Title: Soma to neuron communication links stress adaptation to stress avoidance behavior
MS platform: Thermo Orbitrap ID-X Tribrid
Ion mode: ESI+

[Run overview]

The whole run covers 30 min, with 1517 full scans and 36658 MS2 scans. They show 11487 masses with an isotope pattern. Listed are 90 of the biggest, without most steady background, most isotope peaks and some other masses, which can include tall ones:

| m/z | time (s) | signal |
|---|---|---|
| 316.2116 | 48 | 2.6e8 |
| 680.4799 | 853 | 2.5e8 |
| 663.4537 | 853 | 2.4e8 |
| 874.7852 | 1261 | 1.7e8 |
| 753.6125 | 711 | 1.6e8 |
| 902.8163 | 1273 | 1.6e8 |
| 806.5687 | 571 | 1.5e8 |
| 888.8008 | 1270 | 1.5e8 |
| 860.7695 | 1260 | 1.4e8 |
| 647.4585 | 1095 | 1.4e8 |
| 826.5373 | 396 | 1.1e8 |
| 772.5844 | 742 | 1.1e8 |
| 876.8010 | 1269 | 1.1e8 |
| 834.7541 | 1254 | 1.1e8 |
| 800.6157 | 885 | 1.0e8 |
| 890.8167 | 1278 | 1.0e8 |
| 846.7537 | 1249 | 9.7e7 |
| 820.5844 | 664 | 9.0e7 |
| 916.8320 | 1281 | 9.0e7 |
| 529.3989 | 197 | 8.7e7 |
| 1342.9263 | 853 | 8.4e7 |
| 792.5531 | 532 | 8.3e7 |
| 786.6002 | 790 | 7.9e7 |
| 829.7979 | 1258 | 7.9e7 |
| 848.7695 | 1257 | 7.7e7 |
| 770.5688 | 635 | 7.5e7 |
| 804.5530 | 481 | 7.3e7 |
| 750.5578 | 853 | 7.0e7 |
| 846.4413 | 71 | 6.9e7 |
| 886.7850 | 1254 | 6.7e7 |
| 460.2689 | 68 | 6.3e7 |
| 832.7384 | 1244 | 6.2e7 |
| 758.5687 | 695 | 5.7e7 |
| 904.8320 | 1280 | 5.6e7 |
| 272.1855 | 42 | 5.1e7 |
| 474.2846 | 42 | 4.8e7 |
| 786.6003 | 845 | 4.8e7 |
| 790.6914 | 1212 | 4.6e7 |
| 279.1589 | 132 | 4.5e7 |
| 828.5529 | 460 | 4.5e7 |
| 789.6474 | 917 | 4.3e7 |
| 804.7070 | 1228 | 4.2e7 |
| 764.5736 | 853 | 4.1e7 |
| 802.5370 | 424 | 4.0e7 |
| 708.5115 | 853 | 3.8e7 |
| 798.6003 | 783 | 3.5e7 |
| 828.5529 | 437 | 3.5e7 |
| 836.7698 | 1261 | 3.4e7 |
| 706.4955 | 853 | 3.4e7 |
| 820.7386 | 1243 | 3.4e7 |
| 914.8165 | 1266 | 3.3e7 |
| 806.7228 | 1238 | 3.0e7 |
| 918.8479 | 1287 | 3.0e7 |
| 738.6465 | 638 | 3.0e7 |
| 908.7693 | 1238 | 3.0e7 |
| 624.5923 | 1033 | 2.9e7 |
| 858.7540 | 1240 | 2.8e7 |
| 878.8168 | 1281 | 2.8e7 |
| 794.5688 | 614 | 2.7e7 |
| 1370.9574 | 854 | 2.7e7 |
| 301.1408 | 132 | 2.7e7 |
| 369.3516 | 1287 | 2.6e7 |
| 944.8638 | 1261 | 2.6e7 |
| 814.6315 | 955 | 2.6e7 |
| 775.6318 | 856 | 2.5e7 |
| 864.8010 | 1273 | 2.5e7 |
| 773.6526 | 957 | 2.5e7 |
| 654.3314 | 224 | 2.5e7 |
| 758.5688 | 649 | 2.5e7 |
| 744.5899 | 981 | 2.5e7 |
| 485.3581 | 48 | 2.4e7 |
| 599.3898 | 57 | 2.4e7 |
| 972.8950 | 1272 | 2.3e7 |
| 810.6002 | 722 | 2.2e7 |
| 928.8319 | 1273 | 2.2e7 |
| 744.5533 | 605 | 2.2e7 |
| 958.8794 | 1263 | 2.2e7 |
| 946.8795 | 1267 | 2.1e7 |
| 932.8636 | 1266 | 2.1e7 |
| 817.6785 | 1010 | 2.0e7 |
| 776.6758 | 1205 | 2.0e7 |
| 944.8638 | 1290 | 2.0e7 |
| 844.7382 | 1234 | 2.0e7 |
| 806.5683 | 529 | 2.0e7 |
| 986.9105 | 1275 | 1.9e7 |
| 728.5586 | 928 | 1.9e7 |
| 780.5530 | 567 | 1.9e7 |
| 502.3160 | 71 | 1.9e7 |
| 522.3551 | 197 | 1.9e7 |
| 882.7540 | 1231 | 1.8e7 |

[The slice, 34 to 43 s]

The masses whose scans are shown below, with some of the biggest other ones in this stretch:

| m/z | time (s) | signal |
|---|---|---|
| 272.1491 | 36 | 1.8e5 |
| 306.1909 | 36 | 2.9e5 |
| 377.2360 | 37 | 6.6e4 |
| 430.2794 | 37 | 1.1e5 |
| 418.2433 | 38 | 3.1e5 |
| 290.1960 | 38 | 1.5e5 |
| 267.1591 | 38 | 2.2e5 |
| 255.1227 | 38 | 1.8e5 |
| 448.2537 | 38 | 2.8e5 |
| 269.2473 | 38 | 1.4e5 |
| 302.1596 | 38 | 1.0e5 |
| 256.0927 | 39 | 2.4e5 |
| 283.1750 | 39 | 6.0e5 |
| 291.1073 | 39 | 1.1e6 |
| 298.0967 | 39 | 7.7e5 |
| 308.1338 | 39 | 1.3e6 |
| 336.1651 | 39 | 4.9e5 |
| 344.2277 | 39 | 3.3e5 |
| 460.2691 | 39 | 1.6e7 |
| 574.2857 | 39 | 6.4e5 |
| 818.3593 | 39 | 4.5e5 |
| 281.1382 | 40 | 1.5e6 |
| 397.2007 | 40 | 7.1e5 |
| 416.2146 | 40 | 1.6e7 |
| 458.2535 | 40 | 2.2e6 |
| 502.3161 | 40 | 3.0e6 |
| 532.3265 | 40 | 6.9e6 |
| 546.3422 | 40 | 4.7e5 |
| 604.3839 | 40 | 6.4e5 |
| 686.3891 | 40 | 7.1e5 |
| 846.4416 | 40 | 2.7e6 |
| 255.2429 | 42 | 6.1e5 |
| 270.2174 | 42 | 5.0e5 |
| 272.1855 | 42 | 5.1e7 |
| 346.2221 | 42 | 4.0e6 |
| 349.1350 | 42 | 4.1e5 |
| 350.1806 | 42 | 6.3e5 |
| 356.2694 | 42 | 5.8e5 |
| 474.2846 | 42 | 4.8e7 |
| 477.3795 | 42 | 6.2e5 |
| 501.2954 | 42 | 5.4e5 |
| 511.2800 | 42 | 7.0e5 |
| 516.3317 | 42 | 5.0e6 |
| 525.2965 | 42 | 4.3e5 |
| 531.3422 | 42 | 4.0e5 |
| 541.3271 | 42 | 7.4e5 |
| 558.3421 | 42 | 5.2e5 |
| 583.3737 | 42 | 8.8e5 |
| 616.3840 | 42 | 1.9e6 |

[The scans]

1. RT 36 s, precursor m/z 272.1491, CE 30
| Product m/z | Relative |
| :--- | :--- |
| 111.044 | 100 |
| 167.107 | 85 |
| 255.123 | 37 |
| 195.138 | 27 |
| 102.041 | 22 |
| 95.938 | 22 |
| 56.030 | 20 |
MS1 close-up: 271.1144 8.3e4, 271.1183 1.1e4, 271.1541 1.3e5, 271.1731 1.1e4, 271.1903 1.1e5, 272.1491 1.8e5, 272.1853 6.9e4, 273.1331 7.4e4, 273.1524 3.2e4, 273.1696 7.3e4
Ion C13H22NO5+, likely [M+NH4]+ of C13H18O5; structure open. Confidence 0.89.
Peak assignments:
- 111.044: C6H7O2+
- 167.107: C10H15O2+
- 195.138: C12H19O2+
- 255.123: C13H19O5+

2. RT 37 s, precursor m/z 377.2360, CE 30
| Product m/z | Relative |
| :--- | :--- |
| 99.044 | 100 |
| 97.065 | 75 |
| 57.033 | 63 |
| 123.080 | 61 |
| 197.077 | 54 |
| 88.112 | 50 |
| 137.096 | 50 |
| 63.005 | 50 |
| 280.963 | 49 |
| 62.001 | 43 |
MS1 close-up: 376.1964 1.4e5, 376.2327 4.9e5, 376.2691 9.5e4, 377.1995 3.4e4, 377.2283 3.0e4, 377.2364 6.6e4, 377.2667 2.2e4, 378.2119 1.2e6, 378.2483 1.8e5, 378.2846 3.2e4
Best ion formula, uncertain: C18H34NO7+. The selected precursor is its M+1 isotope peak. Confidence 0.76. The spectrum may be mixed.

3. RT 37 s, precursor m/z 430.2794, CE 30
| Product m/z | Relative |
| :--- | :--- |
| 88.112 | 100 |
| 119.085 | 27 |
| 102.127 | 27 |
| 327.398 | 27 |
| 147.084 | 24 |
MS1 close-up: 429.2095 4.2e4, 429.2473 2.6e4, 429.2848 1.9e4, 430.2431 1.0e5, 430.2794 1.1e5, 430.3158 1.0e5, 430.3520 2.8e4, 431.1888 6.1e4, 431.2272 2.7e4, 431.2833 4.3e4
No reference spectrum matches. Tentative formulas, best first: C22H40NO7+, score 0.37. Fragments with one fitting formula: 119.085 C9H11+, 88.112 C5H14N+. The spectrum may be mixed.

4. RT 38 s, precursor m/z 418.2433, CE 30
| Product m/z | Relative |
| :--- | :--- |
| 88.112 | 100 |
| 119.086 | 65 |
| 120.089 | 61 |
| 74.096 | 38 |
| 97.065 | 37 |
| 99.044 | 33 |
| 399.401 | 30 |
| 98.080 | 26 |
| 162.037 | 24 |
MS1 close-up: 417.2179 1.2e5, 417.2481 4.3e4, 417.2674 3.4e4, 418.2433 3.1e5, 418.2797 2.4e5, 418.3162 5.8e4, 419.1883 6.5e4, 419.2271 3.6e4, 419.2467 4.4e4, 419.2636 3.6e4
Best ion formula, uncertain: C20H36NO8+. This scan alone may not settle the call. Confidence 0.84. The spectrum may be mixed.
Peak assignments:
- 74.096: C4H12N+
- 88.112: C5H14N+
- 97.065: C6H9O+
- 99.044: C5H7O2+
- 119.086: C9H11+

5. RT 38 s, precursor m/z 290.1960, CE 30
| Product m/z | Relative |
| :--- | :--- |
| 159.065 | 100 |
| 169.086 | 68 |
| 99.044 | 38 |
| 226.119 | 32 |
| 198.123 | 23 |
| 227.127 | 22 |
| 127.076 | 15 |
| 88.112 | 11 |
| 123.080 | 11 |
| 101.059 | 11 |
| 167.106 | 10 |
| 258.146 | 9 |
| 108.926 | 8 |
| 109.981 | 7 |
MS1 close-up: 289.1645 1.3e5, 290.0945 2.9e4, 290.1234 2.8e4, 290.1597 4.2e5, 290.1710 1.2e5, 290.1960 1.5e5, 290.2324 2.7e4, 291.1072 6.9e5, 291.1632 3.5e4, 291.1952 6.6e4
Best ion formula, uncertain: C14H28NO5+. Confidence 0.62. The spectrum may be mixed.
Peak assignments:
- 99.044: C5H7O2+
- 101.059: C5H9O2+
- 123.080: C8H11O+
- 127.076: C7H11O2+
- 159.065: C7H11O4+
- 226.119: C12H18O4+•
- 227.127: C12H19O4+

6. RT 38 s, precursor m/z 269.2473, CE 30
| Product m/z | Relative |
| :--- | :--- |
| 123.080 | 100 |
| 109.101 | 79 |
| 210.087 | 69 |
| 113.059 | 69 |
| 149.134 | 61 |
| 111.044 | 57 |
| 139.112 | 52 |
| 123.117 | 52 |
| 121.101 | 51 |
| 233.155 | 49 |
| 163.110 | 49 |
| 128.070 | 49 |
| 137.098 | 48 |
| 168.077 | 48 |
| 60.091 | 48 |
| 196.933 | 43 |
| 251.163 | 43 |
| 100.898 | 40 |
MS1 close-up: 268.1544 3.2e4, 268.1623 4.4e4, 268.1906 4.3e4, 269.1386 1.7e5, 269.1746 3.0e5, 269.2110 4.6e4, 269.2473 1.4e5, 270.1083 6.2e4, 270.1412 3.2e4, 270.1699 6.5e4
Best ion formula, uncertain: C17H33O2+. Much of the strong signal is not assigned to this ion. The spectrum may be mixed.

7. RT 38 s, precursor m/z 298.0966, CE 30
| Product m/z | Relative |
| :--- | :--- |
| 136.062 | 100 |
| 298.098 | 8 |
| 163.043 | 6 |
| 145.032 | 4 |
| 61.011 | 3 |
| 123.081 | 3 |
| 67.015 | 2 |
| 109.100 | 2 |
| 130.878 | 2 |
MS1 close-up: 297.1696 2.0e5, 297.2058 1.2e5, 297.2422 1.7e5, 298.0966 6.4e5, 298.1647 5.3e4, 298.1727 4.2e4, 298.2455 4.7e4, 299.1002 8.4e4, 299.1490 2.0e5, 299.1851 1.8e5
Best structure, with high confidence: 5'-methylthioadenosine, CSCC1OC(n2cnc3c(N)ncnc32)C(O)C1O (C11H15N5O3S, [M+H]+). Confidence 0.95. Class: 5'-deoxyribonucleosides.
Ranked candidates for C11H15N5O3S [M+H]+:
- 5'-methylthioadenosine, CSCC1OC(n2cnc3c(N)ncnc32)C(O)C1O 0.95
- other 0.05
Peak assignments:
- 136.062: C5H6N5+ protonated adenine
- 163.043: C6H11O3S+
- 298.098: C11H16N5O3S+ (precursor)

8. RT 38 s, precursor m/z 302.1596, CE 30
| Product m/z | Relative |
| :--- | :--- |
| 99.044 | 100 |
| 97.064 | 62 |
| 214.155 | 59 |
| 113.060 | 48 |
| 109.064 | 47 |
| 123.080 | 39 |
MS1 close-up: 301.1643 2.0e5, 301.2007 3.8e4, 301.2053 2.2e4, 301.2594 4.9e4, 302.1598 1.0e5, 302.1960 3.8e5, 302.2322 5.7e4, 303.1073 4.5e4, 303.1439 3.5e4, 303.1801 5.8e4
Best ion formula, uncertain: C14H24NO6+. Confidence 0.65. The spectrum may be mixed.
Ranked candidates for C14H20O6 [M+NH4]+:
- C=C(C)C(=O)OCCOC(=O)C1CCCCC1C(=O)O 0.10
- other 0.90
Peak assignments:
- 97.064: C6H9O+
- 99.044: C5H7O2+
- 109.064: C7H9O+
- 113.060: C6H9O2+
- 123.080: C8H11O+

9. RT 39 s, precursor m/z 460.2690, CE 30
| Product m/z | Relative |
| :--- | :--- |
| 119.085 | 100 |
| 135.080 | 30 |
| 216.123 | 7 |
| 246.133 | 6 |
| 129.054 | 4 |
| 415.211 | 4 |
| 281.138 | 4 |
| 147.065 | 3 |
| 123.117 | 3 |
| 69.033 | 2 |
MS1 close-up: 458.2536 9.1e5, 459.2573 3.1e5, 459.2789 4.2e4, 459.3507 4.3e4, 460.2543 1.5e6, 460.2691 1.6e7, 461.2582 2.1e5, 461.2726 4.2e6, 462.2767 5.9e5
Formula only (level 4): ion C26H38NO6+; adduct uncertain.
Peak assignments:
- 119.085: C9H11+
- 135.080: C9H11O+
- 216.123: C10H18NO4+
- 246.133: C11H20NO5+

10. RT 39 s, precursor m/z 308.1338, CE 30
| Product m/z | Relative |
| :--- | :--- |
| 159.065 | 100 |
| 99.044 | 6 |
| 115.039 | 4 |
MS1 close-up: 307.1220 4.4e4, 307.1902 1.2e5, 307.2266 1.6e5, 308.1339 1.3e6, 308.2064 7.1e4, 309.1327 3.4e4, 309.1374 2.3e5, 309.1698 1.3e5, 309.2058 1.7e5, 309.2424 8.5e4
Composition C12H22NO8+; not identified further. Confidence 0.99.
Peak assignments:
- 99.044: C5H7O2+
- 159.065: C7H11O4+

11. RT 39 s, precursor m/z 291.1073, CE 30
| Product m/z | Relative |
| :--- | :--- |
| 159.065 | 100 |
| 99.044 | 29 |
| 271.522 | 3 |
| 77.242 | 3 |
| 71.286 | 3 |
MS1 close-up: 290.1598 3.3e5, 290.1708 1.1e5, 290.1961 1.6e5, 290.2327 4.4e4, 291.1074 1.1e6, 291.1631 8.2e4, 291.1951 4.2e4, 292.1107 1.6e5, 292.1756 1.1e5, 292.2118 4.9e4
Ion C12H19O8+, likely [M+H]+ of C12H18O8; structure open. Confidence 0.94.
Peak assignments:
- 99.044: C5H7O2+
- 159.065: C7H11O4+

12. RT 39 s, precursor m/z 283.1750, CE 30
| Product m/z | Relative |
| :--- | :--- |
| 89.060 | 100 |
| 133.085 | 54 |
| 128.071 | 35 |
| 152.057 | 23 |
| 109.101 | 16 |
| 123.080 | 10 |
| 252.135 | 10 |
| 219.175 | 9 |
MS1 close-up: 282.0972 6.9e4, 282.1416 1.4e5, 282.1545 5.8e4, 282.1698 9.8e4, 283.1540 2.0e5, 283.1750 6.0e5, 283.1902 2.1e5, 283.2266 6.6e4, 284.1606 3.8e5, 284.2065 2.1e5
Tentatively Hexaethylene glycol, OCCOCCOCCOCCOCCOCCO (C12H26O7, [M+H]+). Confidence 0.64. Class: Organooxygen compounds.
Ranked candidates for C12H26O7 [M+H]+:
- Hexaethylene glycol, OCCOCCOCCOCCOCCOCCO 0.64
- other 0.36
Peak assignments:
- 89.060: C4H9O2+
- 109.101: C8H13+
- 123.080: C8H11O+
- 133.085: C6H13O3+

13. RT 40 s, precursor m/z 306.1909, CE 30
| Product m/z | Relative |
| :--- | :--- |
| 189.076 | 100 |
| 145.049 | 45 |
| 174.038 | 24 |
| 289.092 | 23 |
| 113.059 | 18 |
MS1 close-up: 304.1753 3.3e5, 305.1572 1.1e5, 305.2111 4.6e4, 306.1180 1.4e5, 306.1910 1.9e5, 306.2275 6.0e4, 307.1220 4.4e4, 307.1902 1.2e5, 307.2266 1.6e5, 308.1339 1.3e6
Composition C14H28NO6+; not identified further. Confidence 0.93.
Peak assignments:
- 113.059: C6H9O2+
- 145.049: C6H9O4+
- 189.076: C8H13O5+

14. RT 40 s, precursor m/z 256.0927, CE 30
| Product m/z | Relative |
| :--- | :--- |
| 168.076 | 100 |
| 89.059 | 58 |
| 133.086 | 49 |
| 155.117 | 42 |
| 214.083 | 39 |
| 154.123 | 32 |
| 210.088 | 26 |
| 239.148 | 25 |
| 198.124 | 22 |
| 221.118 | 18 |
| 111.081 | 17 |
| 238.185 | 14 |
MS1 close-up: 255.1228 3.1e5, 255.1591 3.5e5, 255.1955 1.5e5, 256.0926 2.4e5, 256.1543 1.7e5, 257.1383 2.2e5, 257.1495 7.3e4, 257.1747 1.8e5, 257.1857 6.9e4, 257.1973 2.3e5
Ion C10H14N3O5+, likely [M+H]+ of C10H13N3O5; structure open. The spectrum may be mixed.

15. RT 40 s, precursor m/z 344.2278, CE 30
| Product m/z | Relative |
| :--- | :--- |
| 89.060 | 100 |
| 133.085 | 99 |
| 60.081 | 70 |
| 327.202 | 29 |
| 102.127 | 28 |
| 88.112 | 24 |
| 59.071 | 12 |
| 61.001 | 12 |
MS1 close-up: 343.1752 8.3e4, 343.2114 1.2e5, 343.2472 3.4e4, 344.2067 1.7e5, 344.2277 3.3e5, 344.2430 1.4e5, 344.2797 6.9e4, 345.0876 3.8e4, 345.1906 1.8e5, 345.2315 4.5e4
Best ion formula, uncertain: C14H34NO8+. Confidence 0.89. Class: Organooxygen compounds. The spectrum may be mixed.
Peak assignments:
- 89.060: C4H9O2+
- 133.085: C6H13O3+

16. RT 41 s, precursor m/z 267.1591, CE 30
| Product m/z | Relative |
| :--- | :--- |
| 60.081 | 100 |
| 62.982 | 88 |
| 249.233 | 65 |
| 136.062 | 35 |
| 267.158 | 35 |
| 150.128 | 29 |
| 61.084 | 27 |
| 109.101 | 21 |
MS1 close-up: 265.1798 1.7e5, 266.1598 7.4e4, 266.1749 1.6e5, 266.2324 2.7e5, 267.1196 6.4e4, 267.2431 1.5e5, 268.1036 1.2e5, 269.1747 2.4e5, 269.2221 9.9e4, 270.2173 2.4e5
Composition C15H23O4+; not identified further. This scan alone may not settle the call.

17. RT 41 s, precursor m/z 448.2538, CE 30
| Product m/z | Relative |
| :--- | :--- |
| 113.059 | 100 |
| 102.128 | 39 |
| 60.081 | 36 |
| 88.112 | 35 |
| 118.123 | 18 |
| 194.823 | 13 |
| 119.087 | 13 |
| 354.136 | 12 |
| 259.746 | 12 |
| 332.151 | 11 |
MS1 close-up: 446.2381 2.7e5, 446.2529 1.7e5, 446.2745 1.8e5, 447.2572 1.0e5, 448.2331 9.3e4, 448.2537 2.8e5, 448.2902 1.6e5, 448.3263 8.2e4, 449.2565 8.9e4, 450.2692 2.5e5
Best ion formula, uncertain: C21H38NO9+. Another ion of the same compound would help confirm this. Confidence 0.82. The spectrum may be mixed.
Peak assignments:
- 60.081: C3H10N+
- 88.112: C5H14N+
- 102.128: C6H16N+
- 113.059: C6H9O2+
- 118.123: C6H16NO+

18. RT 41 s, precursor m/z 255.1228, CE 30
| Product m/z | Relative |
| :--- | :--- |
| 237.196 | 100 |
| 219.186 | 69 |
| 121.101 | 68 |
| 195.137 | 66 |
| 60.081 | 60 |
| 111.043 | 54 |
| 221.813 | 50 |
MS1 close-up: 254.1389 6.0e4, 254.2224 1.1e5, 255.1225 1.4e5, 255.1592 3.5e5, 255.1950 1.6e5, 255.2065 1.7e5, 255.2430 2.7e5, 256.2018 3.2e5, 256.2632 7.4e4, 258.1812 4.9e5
Best ion formula, uncertain: C13H19O5+. Another ion of the same compound would help confirm this. The spectrum may be mixed.

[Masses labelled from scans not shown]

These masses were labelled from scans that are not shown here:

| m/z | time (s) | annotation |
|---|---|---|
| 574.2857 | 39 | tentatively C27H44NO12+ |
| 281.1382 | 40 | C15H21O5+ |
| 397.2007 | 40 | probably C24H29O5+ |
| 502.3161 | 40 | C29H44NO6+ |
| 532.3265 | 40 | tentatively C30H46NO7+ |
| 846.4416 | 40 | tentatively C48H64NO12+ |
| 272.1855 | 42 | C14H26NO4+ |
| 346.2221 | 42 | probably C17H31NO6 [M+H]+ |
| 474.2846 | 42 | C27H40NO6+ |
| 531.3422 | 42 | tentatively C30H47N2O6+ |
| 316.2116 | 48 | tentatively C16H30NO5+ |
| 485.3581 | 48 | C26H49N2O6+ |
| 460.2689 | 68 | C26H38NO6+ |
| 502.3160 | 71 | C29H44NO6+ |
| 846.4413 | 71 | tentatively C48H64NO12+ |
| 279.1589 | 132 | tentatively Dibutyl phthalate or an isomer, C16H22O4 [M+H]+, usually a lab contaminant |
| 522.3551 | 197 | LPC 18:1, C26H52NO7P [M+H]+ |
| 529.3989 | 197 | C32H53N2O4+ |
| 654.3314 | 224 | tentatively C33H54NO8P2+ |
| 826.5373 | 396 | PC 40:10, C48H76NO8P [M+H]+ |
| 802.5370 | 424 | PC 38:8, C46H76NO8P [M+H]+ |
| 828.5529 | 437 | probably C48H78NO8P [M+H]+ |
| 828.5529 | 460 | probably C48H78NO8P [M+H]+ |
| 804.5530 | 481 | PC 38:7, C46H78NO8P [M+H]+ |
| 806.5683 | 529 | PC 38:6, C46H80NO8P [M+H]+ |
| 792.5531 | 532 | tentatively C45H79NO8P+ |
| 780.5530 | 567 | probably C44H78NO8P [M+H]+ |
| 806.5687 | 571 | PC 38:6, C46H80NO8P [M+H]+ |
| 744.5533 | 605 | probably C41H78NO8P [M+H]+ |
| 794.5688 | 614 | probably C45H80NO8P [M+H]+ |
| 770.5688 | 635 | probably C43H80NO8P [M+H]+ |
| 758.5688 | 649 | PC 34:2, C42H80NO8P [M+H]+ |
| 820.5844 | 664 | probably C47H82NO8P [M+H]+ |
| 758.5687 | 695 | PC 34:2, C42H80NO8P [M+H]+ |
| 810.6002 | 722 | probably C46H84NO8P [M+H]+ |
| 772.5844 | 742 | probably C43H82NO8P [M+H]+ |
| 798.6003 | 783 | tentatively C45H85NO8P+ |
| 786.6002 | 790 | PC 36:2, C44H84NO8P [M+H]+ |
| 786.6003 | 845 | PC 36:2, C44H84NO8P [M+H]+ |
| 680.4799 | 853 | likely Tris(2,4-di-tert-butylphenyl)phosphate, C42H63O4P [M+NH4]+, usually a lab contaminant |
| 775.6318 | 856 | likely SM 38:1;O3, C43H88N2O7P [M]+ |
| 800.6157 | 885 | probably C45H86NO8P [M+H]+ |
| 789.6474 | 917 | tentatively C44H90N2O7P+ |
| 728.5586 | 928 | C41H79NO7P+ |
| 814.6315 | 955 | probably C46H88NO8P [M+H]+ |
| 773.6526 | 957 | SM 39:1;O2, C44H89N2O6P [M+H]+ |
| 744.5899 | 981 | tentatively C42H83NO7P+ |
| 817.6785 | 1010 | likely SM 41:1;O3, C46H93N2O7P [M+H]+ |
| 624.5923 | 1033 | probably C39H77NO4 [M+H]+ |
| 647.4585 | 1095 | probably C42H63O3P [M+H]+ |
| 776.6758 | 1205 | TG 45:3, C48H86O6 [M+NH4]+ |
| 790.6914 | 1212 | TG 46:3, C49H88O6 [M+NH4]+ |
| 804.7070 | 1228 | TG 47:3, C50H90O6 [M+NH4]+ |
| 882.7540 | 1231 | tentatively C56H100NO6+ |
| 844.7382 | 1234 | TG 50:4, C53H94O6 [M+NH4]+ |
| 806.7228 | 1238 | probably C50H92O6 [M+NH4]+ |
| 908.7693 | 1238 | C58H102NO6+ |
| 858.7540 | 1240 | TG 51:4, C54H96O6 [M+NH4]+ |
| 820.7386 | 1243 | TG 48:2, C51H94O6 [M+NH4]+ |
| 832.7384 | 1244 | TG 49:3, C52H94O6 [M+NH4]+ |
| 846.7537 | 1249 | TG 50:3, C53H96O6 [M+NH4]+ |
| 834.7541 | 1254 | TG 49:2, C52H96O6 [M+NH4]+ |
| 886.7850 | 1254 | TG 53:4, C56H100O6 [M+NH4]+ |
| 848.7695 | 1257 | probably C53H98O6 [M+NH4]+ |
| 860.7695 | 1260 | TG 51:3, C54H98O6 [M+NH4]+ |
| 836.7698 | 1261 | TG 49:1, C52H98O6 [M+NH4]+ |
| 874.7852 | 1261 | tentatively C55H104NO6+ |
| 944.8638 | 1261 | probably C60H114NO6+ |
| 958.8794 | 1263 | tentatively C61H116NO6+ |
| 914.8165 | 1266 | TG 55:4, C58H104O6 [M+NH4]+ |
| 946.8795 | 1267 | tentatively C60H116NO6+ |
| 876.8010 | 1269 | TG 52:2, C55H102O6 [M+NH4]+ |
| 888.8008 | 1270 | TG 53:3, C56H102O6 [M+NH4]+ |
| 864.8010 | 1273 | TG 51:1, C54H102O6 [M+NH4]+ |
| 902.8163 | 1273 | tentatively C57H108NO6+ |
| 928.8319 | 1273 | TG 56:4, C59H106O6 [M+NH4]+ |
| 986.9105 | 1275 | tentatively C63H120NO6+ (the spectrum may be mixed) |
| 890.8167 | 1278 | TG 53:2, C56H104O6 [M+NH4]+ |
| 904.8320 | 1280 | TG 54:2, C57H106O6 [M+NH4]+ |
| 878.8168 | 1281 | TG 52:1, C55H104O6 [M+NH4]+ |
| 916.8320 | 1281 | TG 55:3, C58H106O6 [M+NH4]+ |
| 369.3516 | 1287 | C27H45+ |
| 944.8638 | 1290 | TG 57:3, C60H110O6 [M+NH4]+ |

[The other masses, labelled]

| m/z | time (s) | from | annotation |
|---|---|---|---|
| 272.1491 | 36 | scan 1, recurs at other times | probably C13H18O5 [M+NH4]+ (perhaps background, or a peak's tail) |
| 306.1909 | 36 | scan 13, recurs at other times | C14H28NO6+ (perhaps background, or a peak's tail) |
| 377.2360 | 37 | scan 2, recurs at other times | perhaps an isotope peak of C18H34NO7+ (perhaps background, or a peak's tail) |
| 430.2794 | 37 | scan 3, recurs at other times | not assigned (perhaps background, or a peak's tail) |
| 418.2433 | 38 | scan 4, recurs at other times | tentatively C20H36NO8+ (the spectrum may be mixed) (perhaps background, or a peak's tail) |
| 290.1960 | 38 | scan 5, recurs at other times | tentatively C14H28NO5+ (the spectrum may be mixed) (perhaps background, or a peak's tail) |
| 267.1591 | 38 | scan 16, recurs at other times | probably C15H23O4+ (perhaps background, or a peak's tail) |
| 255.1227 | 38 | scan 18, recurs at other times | tentatively C13H19O5+ (the spectrum may be mixed) (perhaps background, or a peak's tail) |
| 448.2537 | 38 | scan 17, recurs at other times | tentatively C21H38NO9+ (the spectrum may be mixed) (perhaps background, or a peak's tail) |
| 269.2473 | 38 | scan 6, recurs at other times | tentatively C17H33O2+ (the spectrum may be mixed) (perhaps background, or a peak's tail) |
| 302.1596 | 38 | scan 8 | tentatively C14H24NO6+ (the spectrum may be mixed) |
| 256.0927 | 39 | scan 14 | probably C10H13N3O5 [M+H]+ (the spectrum may be mixed) |
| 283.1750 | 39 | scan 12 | tentatively Hexaethylene glycol, C12H26O7 [M+H]+, usually a lab contaminant |
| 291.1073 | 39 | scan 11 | probably C12H18O8 [M+H]+ |
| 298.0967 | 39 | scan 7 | 5'-methylthioadenosine, C11H15N5O3S [M+H]+ |
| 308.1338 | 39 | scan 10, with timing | probably [M+NH4]+ of the molecule that gives 291.1073 (C12H18O8) |
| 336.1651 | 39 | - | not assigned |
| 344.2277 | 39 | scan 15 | tentatively C14H34NO8+ (the spectrum may be mixed) |
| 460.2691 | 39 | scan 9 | C26H38NO6+ |
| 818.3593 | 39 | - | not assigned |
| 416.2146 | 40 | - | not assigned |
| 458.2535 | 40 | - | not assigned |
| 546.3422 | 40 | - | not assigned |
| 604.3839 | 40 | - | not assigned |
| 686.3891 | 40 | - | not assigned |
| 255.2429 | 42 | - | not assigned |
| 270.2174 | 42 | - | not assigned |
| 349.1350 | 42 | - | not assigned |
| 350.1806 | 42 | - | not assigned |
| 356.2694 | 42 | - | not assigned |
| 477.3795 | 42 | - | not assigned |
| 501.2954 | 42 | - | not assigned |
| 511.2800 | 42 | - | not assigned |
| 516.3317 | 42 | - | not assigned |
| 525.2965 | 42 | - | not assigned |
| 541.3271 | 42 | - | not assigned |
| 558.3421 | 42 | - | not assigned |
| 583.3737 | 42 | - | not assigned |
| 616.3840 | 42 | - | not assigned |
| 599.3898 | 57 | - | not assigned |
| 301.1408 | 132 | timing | probably [M+Na]+ of the molecule that gives 279.1589 (tentatively Dibutyl phthalate or an isomer), usually a lab contaminant |
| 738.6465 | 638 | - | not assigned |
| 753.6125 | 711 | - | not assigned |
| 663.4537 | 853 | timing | probably [M+H]+ of the molecule that gives 680.4799 (likely Tris(2,4-di-tert-butylphenyl)phosphate), usually a lab contaminant |
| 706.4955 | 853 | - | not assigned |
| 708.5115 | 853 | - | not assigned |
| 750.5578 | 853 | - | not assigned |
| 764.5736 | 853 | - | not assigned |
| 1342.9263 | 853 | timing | probably [2M+NH4]+ of the molecule that gives 680.4799 (likely Tris(2,4-di-tert-butylphenyl)phosphate), usually a lab contaminant |
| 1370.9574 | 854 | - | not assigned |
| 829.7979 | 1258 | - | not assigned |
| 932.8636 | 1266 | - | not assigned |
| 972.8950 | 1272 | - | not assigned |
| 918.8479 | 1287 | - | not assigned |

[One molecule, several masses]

- At 39 s, 2 masses probably come from one molecule, C12H18O8: 291.1073 [M+H]+ and 308.1338 [M+NH4]+.
- At 132 s, 2 masses probably come from one molecule, tentatively Dibutyl phthalate or an isomer (C16H22O4), usually a lab contaminant: 279.1589 [M+H]+ and 301.1408 [M+Na]+.
- At 853 s, 3 masses probably come from one molecule, likely Tris(2,4-di-tert-butylphenyl)phosphate (C42H63O4P), usually a lab contaminant: 680.4799 [M+NH4]+, 663.4537 [M+H]+ and 1342.9263 [2M+NH4]+.